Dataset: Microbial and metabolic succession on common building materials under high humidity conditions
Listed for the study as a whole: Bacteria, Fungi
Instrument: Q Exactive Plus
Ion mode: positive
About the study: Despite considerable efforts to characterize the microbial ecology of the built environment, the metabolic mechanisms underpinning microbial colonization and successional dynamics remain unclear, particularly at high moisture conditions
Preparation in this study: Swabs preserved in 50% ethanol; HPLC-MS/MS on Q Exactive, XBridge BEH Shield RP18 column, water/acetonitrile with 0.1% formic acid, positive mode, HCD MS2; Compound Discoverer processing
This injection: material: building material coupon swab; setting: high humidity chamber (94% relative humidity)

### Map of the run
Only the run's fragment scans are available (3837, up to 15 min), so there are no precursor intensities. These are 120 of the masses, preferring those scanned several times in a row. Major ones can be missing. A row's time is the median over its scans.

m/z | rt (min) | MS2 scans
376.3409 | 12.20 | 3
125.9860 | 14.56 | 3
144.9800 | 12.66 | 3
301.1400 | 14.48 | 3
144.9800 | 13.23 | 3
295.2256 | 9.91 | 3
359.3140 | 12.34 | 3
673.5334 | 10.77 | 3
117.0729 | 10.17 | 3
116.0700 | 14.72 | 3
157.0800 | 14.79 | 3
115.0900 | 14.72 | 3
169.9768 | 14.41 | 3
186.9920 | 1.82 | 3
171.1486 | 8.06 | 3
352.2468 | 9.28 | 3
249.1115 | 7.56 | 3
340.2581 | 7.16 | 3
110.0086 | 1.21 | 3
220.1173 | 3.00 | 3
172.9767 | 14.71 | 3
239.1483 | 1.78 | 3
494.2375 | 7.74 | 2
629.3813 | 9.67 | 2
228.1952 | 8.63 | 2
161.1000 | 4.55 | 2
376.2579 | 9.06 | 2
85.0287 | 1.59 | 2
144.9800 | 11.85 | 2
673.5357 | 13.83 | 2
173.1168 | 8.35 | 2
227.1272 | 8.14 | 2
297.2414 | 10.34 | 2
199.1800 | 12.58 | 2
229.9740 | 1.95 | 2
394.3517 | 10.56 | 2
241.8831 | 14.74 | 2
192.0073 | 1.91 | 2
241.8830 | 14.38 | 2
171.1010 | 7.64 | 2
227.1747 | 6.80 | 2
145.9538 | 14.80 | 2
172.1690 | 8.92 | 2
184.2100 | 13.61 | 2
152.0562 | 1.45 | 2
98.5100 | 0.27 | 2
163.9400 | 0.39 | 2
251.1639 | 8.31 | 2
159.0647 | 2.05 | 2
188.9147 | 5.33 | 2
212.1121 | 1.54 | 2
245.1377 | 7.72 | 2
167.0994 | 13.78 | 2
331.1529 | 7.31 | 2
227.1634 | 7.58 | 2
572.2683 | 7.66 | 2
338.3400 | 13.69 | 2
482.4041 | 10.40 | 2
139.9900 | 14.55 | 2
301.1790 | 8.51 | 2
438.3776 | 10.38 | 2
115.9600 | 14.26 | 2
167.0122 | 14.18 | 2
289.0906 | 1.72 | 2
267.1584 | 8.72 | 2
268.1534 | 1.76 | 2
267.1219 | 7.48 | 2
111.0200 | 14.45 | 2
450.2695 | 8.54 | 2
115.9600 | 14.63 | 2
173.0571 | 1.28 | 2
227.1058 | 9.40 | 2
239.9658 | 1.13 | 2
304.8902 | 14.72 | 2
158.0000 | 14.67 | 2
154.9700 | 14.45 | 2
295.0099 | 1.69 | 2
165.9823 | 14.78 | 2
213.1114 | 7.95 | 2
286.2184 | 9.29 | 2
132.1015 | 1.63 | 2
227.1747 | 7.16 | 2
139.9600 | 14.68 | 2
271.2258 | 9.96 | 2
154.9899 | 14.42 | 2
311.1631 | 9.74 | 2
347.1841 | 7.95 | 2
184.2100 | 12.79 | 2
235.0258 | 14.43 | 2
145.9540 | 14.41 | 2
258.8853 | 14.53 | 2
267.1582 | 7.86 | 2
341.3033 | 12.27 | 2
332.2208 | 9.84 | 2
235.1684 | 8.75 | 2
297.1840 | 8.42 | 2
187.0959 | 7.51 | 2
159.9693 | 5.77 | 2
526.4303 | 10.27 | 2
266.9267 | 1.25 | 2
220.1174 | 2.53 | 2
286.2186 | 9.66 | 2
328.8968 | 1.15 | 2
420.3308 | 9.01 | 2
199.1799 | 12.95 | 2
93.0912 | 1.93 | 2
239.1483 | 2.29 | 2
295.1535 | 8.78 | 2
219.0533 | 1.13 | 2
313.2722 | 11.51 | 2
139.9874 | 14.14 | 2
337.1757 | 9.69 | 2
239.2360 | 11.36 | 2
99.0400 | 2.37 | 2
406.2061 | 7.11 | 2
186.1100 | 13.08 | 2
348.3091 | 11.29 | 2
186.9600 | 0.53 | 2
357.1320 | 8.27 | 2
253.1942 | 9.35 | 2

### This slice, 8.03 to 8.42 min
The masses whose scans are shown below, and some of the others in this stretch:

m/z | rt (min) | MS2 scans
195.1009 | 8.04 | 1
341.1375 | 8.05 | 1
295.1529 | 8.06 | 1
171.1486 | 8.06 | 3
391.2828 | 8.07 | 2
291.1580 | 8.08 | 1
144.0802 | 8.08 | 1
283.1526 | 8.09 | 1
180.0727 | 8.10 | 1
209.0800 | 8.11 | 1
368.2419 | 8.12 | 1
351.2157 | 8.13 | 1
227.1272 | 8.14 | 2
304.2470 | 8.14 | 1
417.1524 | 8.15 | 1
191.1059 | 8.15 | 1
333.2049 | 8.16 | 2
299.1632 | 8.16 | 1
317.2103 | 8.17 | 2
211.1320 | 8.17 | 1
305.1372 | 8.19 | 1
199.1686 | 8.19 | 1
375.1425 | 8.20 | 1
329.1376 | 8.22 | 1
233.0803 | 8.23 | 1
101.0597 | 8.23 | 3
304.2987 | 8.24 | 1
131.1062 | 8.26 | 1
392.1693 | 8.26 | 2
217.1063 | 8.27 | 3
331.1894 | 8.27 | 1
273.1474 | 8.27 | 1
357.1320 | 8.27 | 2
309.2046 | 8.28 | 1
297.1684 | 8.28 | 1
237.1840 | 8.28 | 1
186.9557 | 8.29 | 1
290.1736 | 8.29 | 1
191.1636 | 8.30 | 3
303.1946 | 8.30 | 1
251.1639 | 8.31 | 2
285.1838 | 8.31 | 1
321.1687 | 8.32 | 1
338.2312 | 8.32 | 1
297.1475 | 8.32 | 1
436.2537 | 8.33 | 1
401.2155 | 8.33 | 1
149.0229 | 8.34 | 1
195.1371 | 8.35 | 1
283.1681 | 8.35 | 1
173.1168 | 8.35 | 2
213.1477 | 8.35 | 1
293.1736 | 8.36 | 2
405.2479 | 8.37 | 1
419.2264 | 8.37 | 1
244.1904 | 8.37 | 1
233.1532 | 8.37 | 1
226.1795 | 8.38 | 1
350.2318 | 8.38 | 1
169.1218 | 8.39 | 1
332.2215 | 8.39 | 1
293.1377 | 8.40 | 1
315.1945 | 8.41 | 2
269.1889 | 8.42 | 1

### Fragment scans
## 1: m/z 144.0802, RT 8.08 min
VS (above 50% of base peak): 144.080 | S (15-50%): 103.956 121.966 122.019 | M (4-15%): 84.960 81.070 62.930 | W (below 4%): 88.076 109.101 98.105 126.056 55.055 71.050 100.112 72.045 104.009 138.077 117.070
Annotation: Ion formula probably C10H10N+. This spectrum alone may not be enough to confirm it.

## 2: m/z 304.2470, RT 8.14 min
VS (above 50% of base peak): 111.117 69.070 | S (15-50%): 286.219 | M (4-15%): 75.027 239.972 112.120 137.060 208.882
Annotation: Likely 2,2,4-Trimethyl-1,3-pentadienol diisobutyrate, CC(C)C(=O)OCC(C)(C)C(OC(=O)C(C)C)C(C)C (C16H30O4, [M+NH4]+).
Peak assignments: 137.060 C8H9O2+; 111.117 C8H15+; 69.070 C5H9+
Ranked candidates for C16H30O4 [M+NH4]+: 2,2,4-Trimethyl-1,3-pentadienol diisobutyrate, CC(C)C(=O)OCC(C)(C)C(OC(=O)C(C)C)C(C)C: 0.86; something else: 0.14

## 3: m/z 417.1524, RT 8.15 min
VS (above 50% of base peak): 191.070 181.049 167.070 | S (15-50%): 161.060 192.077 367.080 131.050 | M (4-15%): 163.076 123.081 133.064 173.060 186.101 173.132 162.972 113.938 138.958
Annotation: Ion formula probably C22H25O8+.
Peak assignments: 192.077 C11H12O3+•; 191.070 C11H11O3+; 181.049 C9H9O4+; 173.132 C13H17+; 173.060 C11H9O2+; 167.070 C9H11O3+; 163.076 C10H11O2+; 161.060 C10H9O2+; 133.064 C9H9O+; 131.050 C9H7O+; 123.081 C8H11O+

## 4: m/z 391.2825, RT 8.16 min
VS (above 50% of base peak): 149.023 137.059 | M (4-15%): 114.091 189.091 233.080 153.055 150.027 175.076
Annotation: Ion C24H39O4+, likely [M+H]+ of C24H38O4; structure open.
Peak assignments: 189.091 C12H13O2+; 175.076 C11H11O2+; 153.055 C8H9O3+; 149.023 C8H5O3+; 137.059 C8H9O2+

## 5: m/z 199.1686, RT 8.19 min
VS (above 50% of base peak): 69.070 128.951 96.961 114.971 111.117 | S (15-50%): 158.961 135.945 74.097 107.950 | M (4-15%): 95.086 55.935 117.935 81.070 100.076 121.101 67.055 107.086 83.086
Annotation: Ion C12H23O2+, likely [M+H]+ of C12H22O2; structure open. Much of the strong signal is not assigned to this ion.

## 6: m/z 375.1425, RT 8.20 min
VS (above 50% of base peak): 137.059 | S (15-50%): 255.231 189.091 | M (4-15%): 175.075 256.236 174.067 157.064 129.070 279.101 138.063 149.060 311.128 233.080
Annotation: Tentatively Nortrachelogenin, COc1cc(CC2COC(=O)C2(O)Cc2ccc(O)c(OC)c2)ccc1O or a related isomer (C20H22O7, [M+H]+).
Peak assignments: 311.128 C19H19O4+ (CH2O2 + H2O lost); 279.101 C18H15O3+; 233.080 C13H13O4+; 189.091 C12H13O2+; 175.075 C11H11O2+; 157.064 C11H9O+; 149.060 C9H9O2+; 137.059 C8H9O2+; 129.070 C10H9+
Ranked candidates for C20H22O7 [M+H]+: Nortrachelogenin, COc1cc(CC2COC(=O)C2(O)Cc2ccc(O)c(OC)c2)ccc1O: 0.33; Hydroxymatairesinol, COc1cc(CC2C(=O)OCC2C(O)c2ccc(O)c(OC)c2)ccc1O: 0.07; COc1cc(CC2(O)CC(c3ccc(O)c(OC)c3)COC2=O)ccc1O: 0.04; something else: 0.56

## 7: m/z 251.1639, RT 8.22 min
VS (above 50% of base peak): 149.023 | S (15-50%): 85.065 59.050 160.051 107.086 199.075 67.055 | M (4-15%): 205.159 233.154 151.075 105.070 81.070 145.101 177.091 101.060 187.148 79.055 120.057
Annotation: Ion C15H23O3+, likely [M+H]+ of C15H22O3; structure open.
Peak assignments: 233.154 C15H21O2+ (H2O lost); 205.159 C14H21O+ (CH2O2 lost); 187.148 C14H19+ (CH2O2 + H2O lost); 177.091 C11H13O2+ (C4H10O lost); 151.075 C9H11O2+; 145.101 C11H13+; 107.086 C8H11+; 105.070 C8H9+; 101.060 C5H9O2+; 85.065 C5H9O+; 81.070 C6H9+; 79.055 C6H7+; 67.055 C5H7+; 59.050 C3H7O+

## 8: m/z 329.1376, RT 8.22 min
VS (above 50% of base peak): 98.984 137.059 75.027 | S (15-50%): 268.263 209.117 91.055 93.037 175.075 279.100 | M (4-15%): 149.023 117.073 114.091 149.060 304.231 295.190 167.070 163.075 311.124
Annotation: Ion C19H21O5+, likely [M+H]+ of C19H20O5; structure open. Much of the strong signal is not assigned to this ion.

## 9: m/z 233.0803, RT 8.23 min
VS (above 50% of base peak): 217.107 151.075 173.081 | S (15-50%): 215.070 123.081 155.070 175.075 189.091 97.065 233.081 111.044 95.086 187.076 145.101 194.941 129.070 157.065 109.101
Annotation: The ion is C13H13O4+.
Peak assignments: 233.081 C13H13O4+ precursor; 215.070 C13H11O3+ (H2O lost); 189.091 C12H13O2+ (CO2 lost); 187.076 C12H11O2+ (CH2O2 lost); 175.075 C11H11O2+ (C2H2O2 lost); 157.065 C11H9O+ (C2H4O3 lost); 151.075 C9H11O2+ (C4H2O2 lost); 145.101 C11H13+ (C2O4 lost); 129.070 C10H9+; 111.044 C6H7O2+; 97.065 C6H9O+

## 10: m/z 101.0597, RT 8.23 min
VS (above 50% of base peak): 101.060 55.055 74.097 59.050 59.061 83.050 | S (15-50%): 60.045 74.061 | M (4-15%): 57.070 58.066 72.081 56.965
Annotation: [M+H]+ of C5H8O2; probably 5-valerolactone, O=C1CCCCO1 or a near isomer. Class: Lactones.
Peak assignments: 101.060 C5H9O2+ precursor; 83.050 C5H7O+ (H2O lost); 59.050 C3H7O+ (C2H2O lost); 57.070 C4H9+ (CO2 lost); 55.055 C4H7+ (CH2O2 lost)
Ranked candidates for C5H8O2 [M+H]+: 5-valerolactone, O=C1CCCCO1: 0.24; pent-3-enoic acid, CC=CCC(=O)O: 0.05; Gamma-Valerolactone, CC1CCC(=O)O1: 0.05; 3,3-Dimethylacrylic acid, CC(C)=CC(=O)O: 0.05; something else: 0.61

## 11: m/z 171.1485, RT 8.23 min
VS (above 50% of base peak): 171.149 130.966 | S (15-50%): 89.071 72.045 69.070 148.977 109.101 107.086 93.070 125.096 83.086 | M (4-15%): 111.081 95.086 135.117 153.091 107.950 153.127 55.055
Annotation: The ion is C9H19N2O+.
Peak assignments: 171.149 C9H19N2O+ precursor; 125.096 C8H13O+ (CH6N2 lost); 111.081 C7H11O+ (C2H8N2 lost); 109.101 C8H13+ (CH6N2O lost); 107.086 C8H11+; 95.086 C7H11+ (C2H8N2O lost); 93.070 C7H9+; 89.071 C3H9N2O+ (C6H10 lost); 83.086 C6H11+ (C3H8N2O lost); 72.045 C3H6NO+ (C6H13N lost); 69.070 C5H9+; 55.055 C4H7+

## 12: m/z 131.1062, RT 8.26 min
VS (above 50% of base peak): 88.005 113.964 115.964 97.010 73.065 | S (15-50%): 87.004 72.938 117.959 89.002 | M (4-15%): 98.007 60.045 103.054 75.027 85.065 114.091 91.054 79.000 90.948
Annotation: Ion C7H15O2+, likely [M+H]+ of C7H14O2; structure open. Much of the strong signal is not assigned to this ion.

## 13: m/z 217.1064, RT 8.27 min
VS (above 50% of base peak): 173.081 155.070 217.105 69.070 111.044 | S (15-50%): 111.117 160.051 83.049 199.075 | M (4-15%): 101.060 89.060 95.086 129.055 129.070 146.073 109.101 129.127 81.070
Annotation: Ranked ion formulas (unconfirmed): C10H17O5+ 0.82; C9H14N4NaO+ 0.14. The first would be C10H16O5 as [M+H]+. Under C10H17O5+: assigned product ions: 173.081 C8H13O4+, 155.070 C8H11O3+, 129.127 C8H17O+, 129.055 C6H9O3+, 111.117 C8H15+, 111.044 C6H7O2+, 109.101 C8H13+, 101.060 C5H9O2+, 95.086 C7H11+, 89.060 C4H9O2+, 83.049 C5H7O+, 81.070 C6H9+, 69.070 C5H9+. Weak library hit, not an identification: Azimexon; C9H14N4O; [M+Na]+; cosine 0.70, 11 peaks.

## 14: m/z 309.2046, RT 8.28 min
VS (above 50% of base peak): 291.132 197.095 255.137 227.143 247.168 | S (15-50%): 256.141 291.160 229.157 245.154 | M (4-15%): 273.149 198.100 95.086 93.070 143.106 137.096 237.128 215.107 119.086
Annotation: The ion is C18H29O4+. This scan alone may not settle the call. Much of the strong signal is not assigned to this ion.

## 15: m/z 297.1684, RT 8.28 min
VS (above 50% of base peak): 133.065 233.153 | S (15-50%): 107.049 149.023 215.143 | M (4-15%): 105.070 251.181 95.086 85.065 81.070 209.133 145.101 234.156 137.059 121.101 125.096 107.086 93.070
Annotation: Ion formula probably C16H25O5+.
Peak assignments: 233.153 C15H21O2+ (CH2O2 + H2O lost); 215.143 C15H19O+; 149.023 C8H5O3+; 145.101 C11H13+; 137.059 C8H9O2+; 133.065 C9H9O+; 125.096 C8H13O+; 121.101 C9H13+; 107.086 C8H11+; 107.049 C7H7O+; 105.070 C8H9+; 95.086 C7H11+; 93.070 C7H9+; 85.065 C5H9O+; 81.070 C6H9+

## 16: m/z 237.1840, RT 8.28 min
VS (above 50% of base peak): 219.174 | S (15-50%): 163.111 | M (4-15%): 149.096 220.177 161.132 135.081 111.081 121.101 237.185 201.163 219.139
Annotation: C15H24O2, [M+H]+: 6-hydroxy-3,8-dimethyl-5-propan-2-yl-4a,5,6,7,8,8a-hexahydro-1H-naphthalen-2-one or an isomer (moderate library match). CC1=CC2C(CC1=O)C(C)CC(O)C2C(C)C Alternative with the same formula: 2-Methyl-6-methylidene-9-propan-2-yl-11-oxatricyclo[6.2.1.01,5]undecan-8-ol (C=C1CC2(O)OC3(CC2C(C)C)C(C)CCC13).
Peak assignments: 237.185 C15H25O2+ precursor; 219.174 C15H23O+ (H2O lost); 201.163 C15H21+ (2 H2O lost); 163.111 C11H15O+ (C4H10O lost); 161.132 C12H17+ (C3H8O2 lost); 149.096 C10H13O+ (C5H12O lost); 135.081 C9H11O+; 121.101 C9H13+

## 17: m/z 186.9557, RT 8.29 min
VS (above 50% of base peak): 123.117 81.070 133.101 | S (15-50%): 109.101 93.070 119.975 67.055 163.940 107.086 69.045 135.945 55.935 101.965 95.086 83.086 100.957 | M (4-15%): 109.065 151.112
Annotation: Reads as inorganic or metal-containing ion. This scan alone may not settle the call.

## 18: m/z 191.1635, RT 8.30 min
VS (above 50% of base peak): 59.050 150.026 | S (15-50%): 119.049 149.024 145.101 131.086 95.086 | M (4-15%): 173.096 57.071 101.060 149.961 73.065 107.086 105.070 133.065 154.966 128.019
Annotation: Ion formula probably C10H23O3+. Much of the strong signal is not assigned to this ion.

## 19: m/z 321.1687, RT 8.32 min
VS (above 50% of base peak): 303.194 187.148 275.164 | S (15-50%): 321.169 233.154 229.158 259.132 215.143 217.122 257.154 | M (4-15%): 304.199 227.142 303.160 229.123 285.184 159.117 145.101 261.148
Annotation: Ion C18H25O5+, likely [M+H]+ of C18H24O5; structure open.
Peak assignments: 321.169 C18H25O5+ precursor; 303.160 C18H23O4+ (H2O lost); 275.164 C17H23O3+ (CH2O2 lost); 261.148 C16H21O3+ (C2H4O2 lost); 259.132 C16H19O3+ (C2H6O2 lost); 257.154 C17H21O2+ (CH2O2 + H2O lost); 233.154 C15H21O2+ (C3H4O3 lost); 229.158 C16H21O+ (C2H4O4 lost); 229.123 C15H17O2+ (C3H8O3 lost); 227.142 C16H19O+ (C2H6O4 lost); 217.122 C14H17O2+; 215.143 C15H19O+; 187.148 C14H19+; 159.117 C12H15+; 145.101 C11H13+

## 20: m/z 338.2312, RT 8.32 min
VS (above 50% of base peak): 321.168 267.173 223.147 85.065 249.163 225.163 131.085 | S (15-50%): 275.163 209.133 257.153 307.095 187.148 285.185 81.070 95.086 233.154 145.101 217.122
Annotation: Ion C19H32NO4+, likely [M+NH4]+ of C19H28O4; structure open.
Peak assignments: 285.185 C19H25O2+ (2 H2O + NH3 lost); 275.163 C17H23O3+; 267.173 C19H23O+; 257.153 C17H21O2+; 249.163 C19H21+; 233.154 C15H21O2+; 225.163 C17H21+; 223.147 C17H19+; 209.133 C16H17+; 187.148 C14H19+; 145.101 C11H13+; 131.085 C10H11+; 95.086 C7H11+; 85.065 C5H9O+; 81.070 C6H9+
Ranked candidates for C19H28O4 [M+NH4]+: Monacolin J, CC1C=C2C=CC(C)C(CCC3CC(O)CC(=O)O3)C2C(O)C1: 0.08; CC12CCC(O)CC1=CC(O)C1C2CCC2(C)C(=O)CC(O)C12: 0.07; CC12CC(O)C3C(C(O)C=C4CC(O)CCC43C)C1CCC2=O: 0.06; something else: 0.79

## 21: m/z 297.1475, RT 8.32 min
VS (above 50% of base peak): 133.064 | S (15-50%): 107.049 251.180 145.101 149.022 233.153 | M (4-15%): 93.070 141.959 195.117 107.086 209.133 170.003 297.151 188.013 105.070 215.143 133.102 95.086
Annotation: Ion C19H21O3+, likely [M+H]+ of C19H20O3; structure open.
Peak assignments: 297.151 C19H21O3+ precursor; 215.143 C15H19O+ (C4H2O2 lost); 209.133 C16H17+ (C3H4O3 lost); 195.117 C15H15+; 149.022 C8H5O3+; 145.101 C11H13+; 133.102 C10H13+; 133.064 C9H9O+; 107.086 C8H11+; 107.049 C7H7O+; 105.070 C8H9+; 95.086 C7H11+; 93.070 C7H9+
Ranked candidates for C19H20O3 [M+H]+: 1,7-bis(4-hydroxyphenyl)-6-hepten-3-one, O=C(CCC=Cc1ccc(O)cc1)CCc1ccc(O)cc1: 0.19; something else: 0.81

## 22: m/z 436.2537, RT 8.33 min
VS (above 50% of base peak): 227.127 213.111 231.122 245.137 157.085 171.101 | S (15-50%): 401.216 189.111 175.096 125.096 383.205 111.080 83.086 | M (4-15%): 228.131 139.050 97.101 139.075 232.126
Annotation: Ion formula probably C20H38NO9+.
Peak assignments: 401.216 C20H33O8+ (H2O + NH3 lost); 383.205 C20H31O7+ (2 H2O + NH3 lost); 245.137 C12H21O5+; 231.122 C11H19O5+; 227.127 C12H19O4+; 213.111 C11H17O4+; 189.111 C9H17O4+; 175.096 C8H15O4+; 171.101 C9H15O3+; 157.085 C8H13O3+; 139.075 C8H11O2+; 125.096 C8H13O+; 111.080 C7H11O+; 97.101 C7H13+; 83.086 C6H11+

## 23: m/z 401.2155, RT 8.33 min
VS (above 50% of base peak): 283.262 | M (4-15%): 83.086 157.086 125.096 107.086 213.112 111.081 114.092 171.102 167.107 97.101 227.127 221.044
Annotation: Ion formula probably C20H33O8+. This scan alone may not settle the call. Much of the strong signal is not assigned to this ion.

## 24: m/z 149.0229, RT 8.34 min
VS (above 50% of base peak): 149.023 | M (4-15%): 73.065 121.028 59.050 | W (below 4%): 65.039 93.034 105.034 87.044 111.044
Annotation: The ion is C8H5O3+.

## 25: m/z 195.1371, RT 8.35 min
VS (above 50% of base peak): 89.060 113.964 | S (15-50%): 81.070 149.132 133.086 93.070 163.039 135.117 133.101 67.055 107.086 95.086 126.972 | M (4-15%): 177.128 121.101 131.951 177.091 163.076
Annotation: Ion C12H19O2+, likely [M+H]+ of C12H18O2; structure open.
Peak assignments: 177.128 C12H17O+ (H2O lost); 149.132 C11H17+ (CH2O2 lost); 135.117 C10H15+ (C2H4O2 lost); 133.101 C10H13+ (C2H6O2 lost); 121.101 C9H13+ (C3H6O2 lost); 107.086 C8H11+ (C4H8O2 lost); 95.086 C7H11+; 93.070 C7H9+; 81.070 C6H9+; 67.055 C5H7+

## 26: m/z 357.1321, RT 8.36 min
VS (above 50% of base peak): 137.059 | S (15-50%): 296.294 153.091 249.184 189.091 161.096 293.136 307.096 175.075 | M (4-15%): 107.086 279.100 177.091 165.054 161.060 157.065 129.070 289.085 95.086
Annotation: Comes out with scan 6, and the two masses fit one molecule, C20H22O7, as [M+H]+ there and [M+H-H2O]+ here. That would make the ion C20H21O6+.
Peak assignments: 307.096 C19H15O4+; 289.085 C19H13O3+; 279.100 C18H15O3+ (C2H6O3 lost); 189.091 C12H13O2+; 177.091 C11H13O2+; 175.075 C11H11O2+; 165.054 C9H9O3+; 161.096 C11H13O+; 161.060 C10H9O2+; 157.065 C11H9O+; 153.091 C9H13O2+; 137.059 C8H9O2+; 129.070 C10H9+; 107.086 C8H11+; 95.086 C7H11+
Ranked candidates: Conidendrin, COc1cc(C2c3cc(O)c(OC)cc3CC3C(=O)OCC32)ccc1O as [M+H]+: 0.40; Acutissimalignan b, COc1cc(C=C2C(=O)OCC2Cc2ccc(O)c(OC)c2)ccc1O as [M+H]+: 0.28; Pluviatolide, COc1cc(CC2C(=O)OCC2Cc2ccc3c(c2)OCO3)ccc1O as [M+H]+: 0.06; Hydroxymatairesinol, COc1cc(CC2C(=O)OCC2C(O)c2ccc(O)c(OC)c2)ccc1O as [M+H-H2O]+: 0.05; something else: 0.21

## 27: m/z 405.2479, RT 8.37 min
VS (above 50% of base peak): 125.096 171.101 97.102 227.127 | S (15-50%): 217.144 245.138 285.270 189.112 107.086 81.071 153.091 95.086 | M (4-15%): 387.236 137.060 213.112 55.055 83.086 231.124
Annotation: Ion formula probably C20H37O8+.
Peak assignments: 387.236 C20H35O7+ (H2O lost); 245.138 C12H21O5+; 231.124 C11H19O5+; 227.127 C12H19O4+; 217.144 C11H21O4+; 213.112 C11H17O4+; 189.112 C9H17O4+; 171.101 C9H15O3+; 153.091 C9H13O2+; 137.060 C8H9O2+; 125.096 C8H13O+; 107.086 C8H11+; 97.102 C7H13+; 95.086 C7H11+; 83.086 C6H11+; 81.071 C6H9+; 55.055 C4H7+

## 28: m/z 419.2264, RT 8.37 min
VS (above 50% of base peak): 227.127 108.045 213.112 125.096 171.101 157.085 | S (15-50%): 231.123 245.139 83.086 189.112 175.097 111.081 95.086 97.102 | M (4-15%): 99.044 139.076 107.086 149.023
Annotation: Ion formula probably C20H35O9+.
Peak assignments: 245.139 C12H21O5+; 231.123 C11H19O5+; 227.127 C12H19O4+; 213.112 C11H17O4+; 189.112 C9H17O4+; 175.097 C8H15O4+; 171.101 C9H15O3+; 157.085 C8H13O3+; 149.023 C8H5O3+; 139.076 C8H11O2+; 125.096 C8H13O+; 111.081 C7H11O+; 107.086 C8H11+; 99.044 C5H7O2+; 97.102 C7H13+; 95.086 C7H11+; 83.086 C6H11+

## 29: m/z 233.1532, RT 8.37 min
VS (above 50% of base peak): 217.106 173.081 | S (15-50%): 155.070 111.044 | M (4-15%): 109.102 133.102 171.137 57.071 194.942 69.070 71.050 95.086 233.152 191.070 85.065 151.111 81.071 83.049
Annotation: The ion is C15H21O2+. This scan alone may not settle the call. Much of the strong signal is not assigned to this ion.

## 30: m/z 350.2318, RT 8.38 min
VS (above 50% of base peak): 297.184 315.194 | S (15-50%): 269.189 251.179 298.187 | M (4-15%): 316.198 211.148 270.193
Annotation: Tentatively CC(C)(O)c1ccc2c(c1)C(O)CC1C(C)(C(=O)O)CCCC21C or a related isomer (C20H28O4, [M+NH4]+).
Peak assignments: 315.194 C20H27O3+ (H2O + NH3 lost); 297.184 C20H25O2+ (2 H2O + NH3 lost); 269.189 C19H25O+; 251.179 C19H23+
Ranked candidates for C20H28O4 [M+NH4]+: CC(C)(O)c1ccc2c(c1)C(O)CC1C(C)(C(=O)O)CCCC21C: 0.27; CC(CO)c1ccc2c(c1)C(O)CC1C(C)(C(=O)O)CCCC21C: 0.12; 1beta,7beta-Dihydroxydehydroabietic acid, CC(C)c1ccc2c(c1)C(O)CC1C(C)(C(=O)O)CCC(O)C21C: 0.05; CC(C)(O)c1ccc2c(c1)CCC1C(C)(C(=O)O)CCC(O)C21C: 0.03; CC(O)(CO)c1ccc2c(c1)CCC1C(C)(C(=O)O)CCCC21C: 0.03; something else: 0.50

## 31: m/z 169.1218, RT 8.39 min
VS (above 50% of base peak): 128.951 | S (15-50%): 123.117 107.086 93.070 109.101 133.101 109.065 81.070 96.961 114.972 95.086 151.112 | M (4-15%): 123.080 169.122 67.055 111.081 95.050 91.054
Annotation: Ion C10H17O2+, likely [M+H]+ of C10H16O2; structure open.
Peak assignments: 169.122 C10H17O2+ precursor; 151.112 C10H15O+ (H2O lost); 133.101 C10H13+ (2 H2O lost); 123.117 C9H15+ (CH2O2 lost); 123.080 C8H11O+ (C2H6O lost); 111.081 C7H11O+ (C3H6O lost); 109.101 C8H13+ (C2H4O2 lost); 109.065 C7H9O+ (C3H8O lost); 107.086 C8H11+ (C2H6O2 lost); 95.086 C7H11+ (C3H6O2 lost); 95.050 C6H7O+ (C4H10O lost); 93.070 C7H9+ (C3H8O2 lost); 91.054 C7H7+; 81.070 C6H9+ (C4H8O2 lost); 67.055 C5H7+

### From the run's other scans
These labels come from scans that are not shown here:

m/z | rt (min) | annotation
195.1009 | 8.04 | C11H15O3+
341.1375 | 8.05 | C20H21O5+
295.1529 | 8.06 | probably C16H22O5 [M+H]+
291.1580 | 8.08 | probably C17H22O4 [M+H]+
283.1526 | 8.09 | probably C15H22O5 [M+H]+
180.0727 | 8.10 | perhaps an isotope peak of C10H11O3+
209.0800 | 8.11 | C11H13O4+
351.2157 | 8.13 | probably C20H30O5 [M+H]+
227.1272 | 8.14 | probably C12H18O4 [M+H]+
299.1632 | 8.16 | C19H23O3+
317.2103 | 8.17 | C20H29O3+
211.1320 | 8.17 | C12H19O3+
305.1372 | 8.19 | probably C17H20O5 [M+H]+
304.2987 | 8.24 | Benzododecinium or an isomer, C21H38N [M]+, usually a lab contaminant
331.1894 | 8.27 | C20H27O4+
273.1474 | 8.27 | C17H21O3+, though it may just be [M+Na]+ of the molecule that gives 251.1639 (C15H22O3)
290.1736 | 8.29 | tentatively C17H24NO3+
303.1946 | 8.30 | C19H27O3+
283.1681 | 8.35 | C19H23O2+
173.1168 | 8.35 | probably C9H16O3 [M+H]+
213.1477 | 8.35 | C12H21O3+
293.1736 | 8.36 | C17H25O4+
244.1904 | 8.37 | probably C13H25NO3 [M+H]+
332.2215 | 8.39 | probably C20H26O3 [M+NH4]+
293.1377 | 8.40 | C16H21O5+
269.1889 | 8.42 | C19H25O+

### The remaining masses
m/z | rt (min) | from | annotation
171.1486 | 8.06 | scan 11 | C9H19N2O+
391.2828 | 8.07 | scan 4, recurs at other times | probably C24H38O4 [M+H]+ (perhaps background, or a peak's tail)
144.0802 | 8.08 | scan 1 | tentatively C10H10N+
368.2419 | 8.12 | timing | probably [M+NH4]+ of the molecule that gives 351.2157 (C20H30O5)
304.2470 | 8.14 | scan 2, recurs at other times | likely 2,2,4-Trimethyl-1,3-pentadienol diisobutyrate, C16H30O4 [M+NH4]+, usually a lab contaminant (perhaps background, or a peak's tail)
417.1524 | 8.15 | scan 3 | tentatively C22H25O8+
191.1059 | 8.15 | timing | probably [M+H-2H2O]+ of the molecule that gives 227.1272 (C12H18O4)
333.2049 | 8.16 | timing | probably [M+H-H2O]+ of the molecule that gives 351.2157 (C20H30O5)
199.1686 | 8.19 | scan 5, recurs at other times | probably C12H22O2 [M+H]+ (the spectrum may be mixed) (perhaps background, or a peak's tail)
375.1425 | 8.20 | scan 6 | tentatively Nortrachelogenin or an isomer, C20H22O7 [M+H]+
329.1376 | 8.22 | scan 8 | probably C19H20O5 [M+H]+ (the spectrum may be mixed)
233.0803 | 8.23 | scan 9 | C13H13O4+
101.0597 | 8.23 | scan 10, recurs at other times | likely 5-valerolactone or an isomer, C5H8O2 [M+H]+ (perhaps background, or a peak's tail)
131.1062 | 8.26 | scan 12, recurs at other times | probably C7H14O2 [M+H]+ (the spectrum may be mixed) (perhaps background, or a peak's tail)
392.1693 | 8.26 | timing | probably [M+NH4]+ of the molecule that gives 375.1425 (tentatively Nortrachelogenin or an isomer)
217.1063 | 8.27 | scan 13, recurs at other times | unlabelled (perhaps background, or a peak's tail)
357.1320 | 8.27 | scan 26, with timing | probably [M+H-H2O]+ of the molecule that gives 375.1425 (tentatively Nortrachelogenin or an isomer)
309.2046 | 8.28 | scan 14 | probably C18H29O4+ (the spectrum may be mixed)
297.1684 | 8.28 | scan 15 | tentatively C16H25O5+
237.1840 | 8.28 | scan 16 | tentatively 6-hydroxy-3,8-dimethyl-5-propan-2-yl-4a,5,6,7,8,8a-hexahydro-1H-naphthalen-2-one or an isomer, C15H24O2 [M+H]+
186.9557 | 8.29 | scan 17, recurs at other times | probably an inorganic or metal-containing ion (perhaps background, or a peak's tail)
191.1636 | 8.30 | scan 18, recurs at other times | tentatively C10H23O3+ (the spectrum may be mixed) (perhaps background, or a peak's tail)
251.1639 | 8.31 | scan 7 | probably C15H22O3 [M+H]+
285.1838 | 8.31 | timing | probably [M+H-2H2O]+ of the molecule that gives 338.2312 (C19H28O4)
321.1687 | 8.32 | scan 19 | probably C18H24O5 [M+H]+
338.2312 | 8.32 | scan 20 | probably C19H28O4 [M+NH4]+
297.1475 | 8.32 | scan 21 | probably C19H20O3 [M+H]+
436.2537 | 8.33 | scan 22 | tentatively C20H38NO9+
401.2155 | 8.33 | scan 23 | tentatively C20H33O8+ (the spectrum may be mixed)
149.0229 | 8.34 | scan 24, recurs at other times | probably C8H5O3+ (perhaps background, or a peak's tail)
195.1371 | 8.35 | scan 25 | probably C12H18O2 [M+H]+
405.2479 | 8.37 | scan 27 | tentatively C20H37O8+
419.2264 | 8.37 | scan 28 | tentatively C20H35O9+
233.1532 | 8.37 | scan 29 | probably C15H21O2+ (the spectrum may be mixed)
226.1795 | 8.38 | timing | probably [M+H-H2O]+ of the molecule that gives 244.1904 (C13H25NO3)
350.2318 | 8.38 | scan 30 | tentatively CC(C)(O)c1ccc2c(c1)C(O)CC1C(C)(C(=O)O)CCCC21C or an isomer, C20H28O4 [M+NH4]+
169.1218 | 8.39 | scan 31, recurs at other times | probably C10H16O2 [M+H]+ (perhaps background, or a peak's tail)
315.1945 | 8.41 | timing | probably [M+H-H2O]+ of the molecule that gives 350.2318 (C20H28O4)

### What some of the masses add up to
- At 8.13 min, 3 masses probably come from one molecule, C20H30O5: 351.2157 [M+H]+, 368.2419 [M+NH4]+ and 333.2049 [M+H-H2O]+.
- At 8.14 min, 2 masses probably come from one molecule, C12H18O4: 227.1272 [M+H]+ and 191.1059 [M+H-2H2O]+.
- At 8.20 min, 3 masses probably come from one molecule, tentatively Nortrachelogenin or an isomer (C20H22O7): 375.1425 [M+H]+, 392.1693 [M+NH4]+ and 357.1320 [M+H-H2O]+.
- At 8.32 min, 2 masses probably come from one molecule, C19H28O4: 338.2312 [M+NH4]+ and 285.1838 [M+H-2H2O]+.
- At 8.37 min, 2 masses probably come from one molecule, C13H25NO3: 244.1904 [M+H]+ and 226.1795 [M+H-H2O]+.
- At 8.38 min, 2 masses probably come from one molecule, tentatively CC(C)(O)c1ccc2c(c1)C(O)CC1C(C)(C(=O)O)CCCC21C or an isomer (C20H28O4): 350.2318 [M+NH4]+ and 315.1945 [M+H-H2O]+.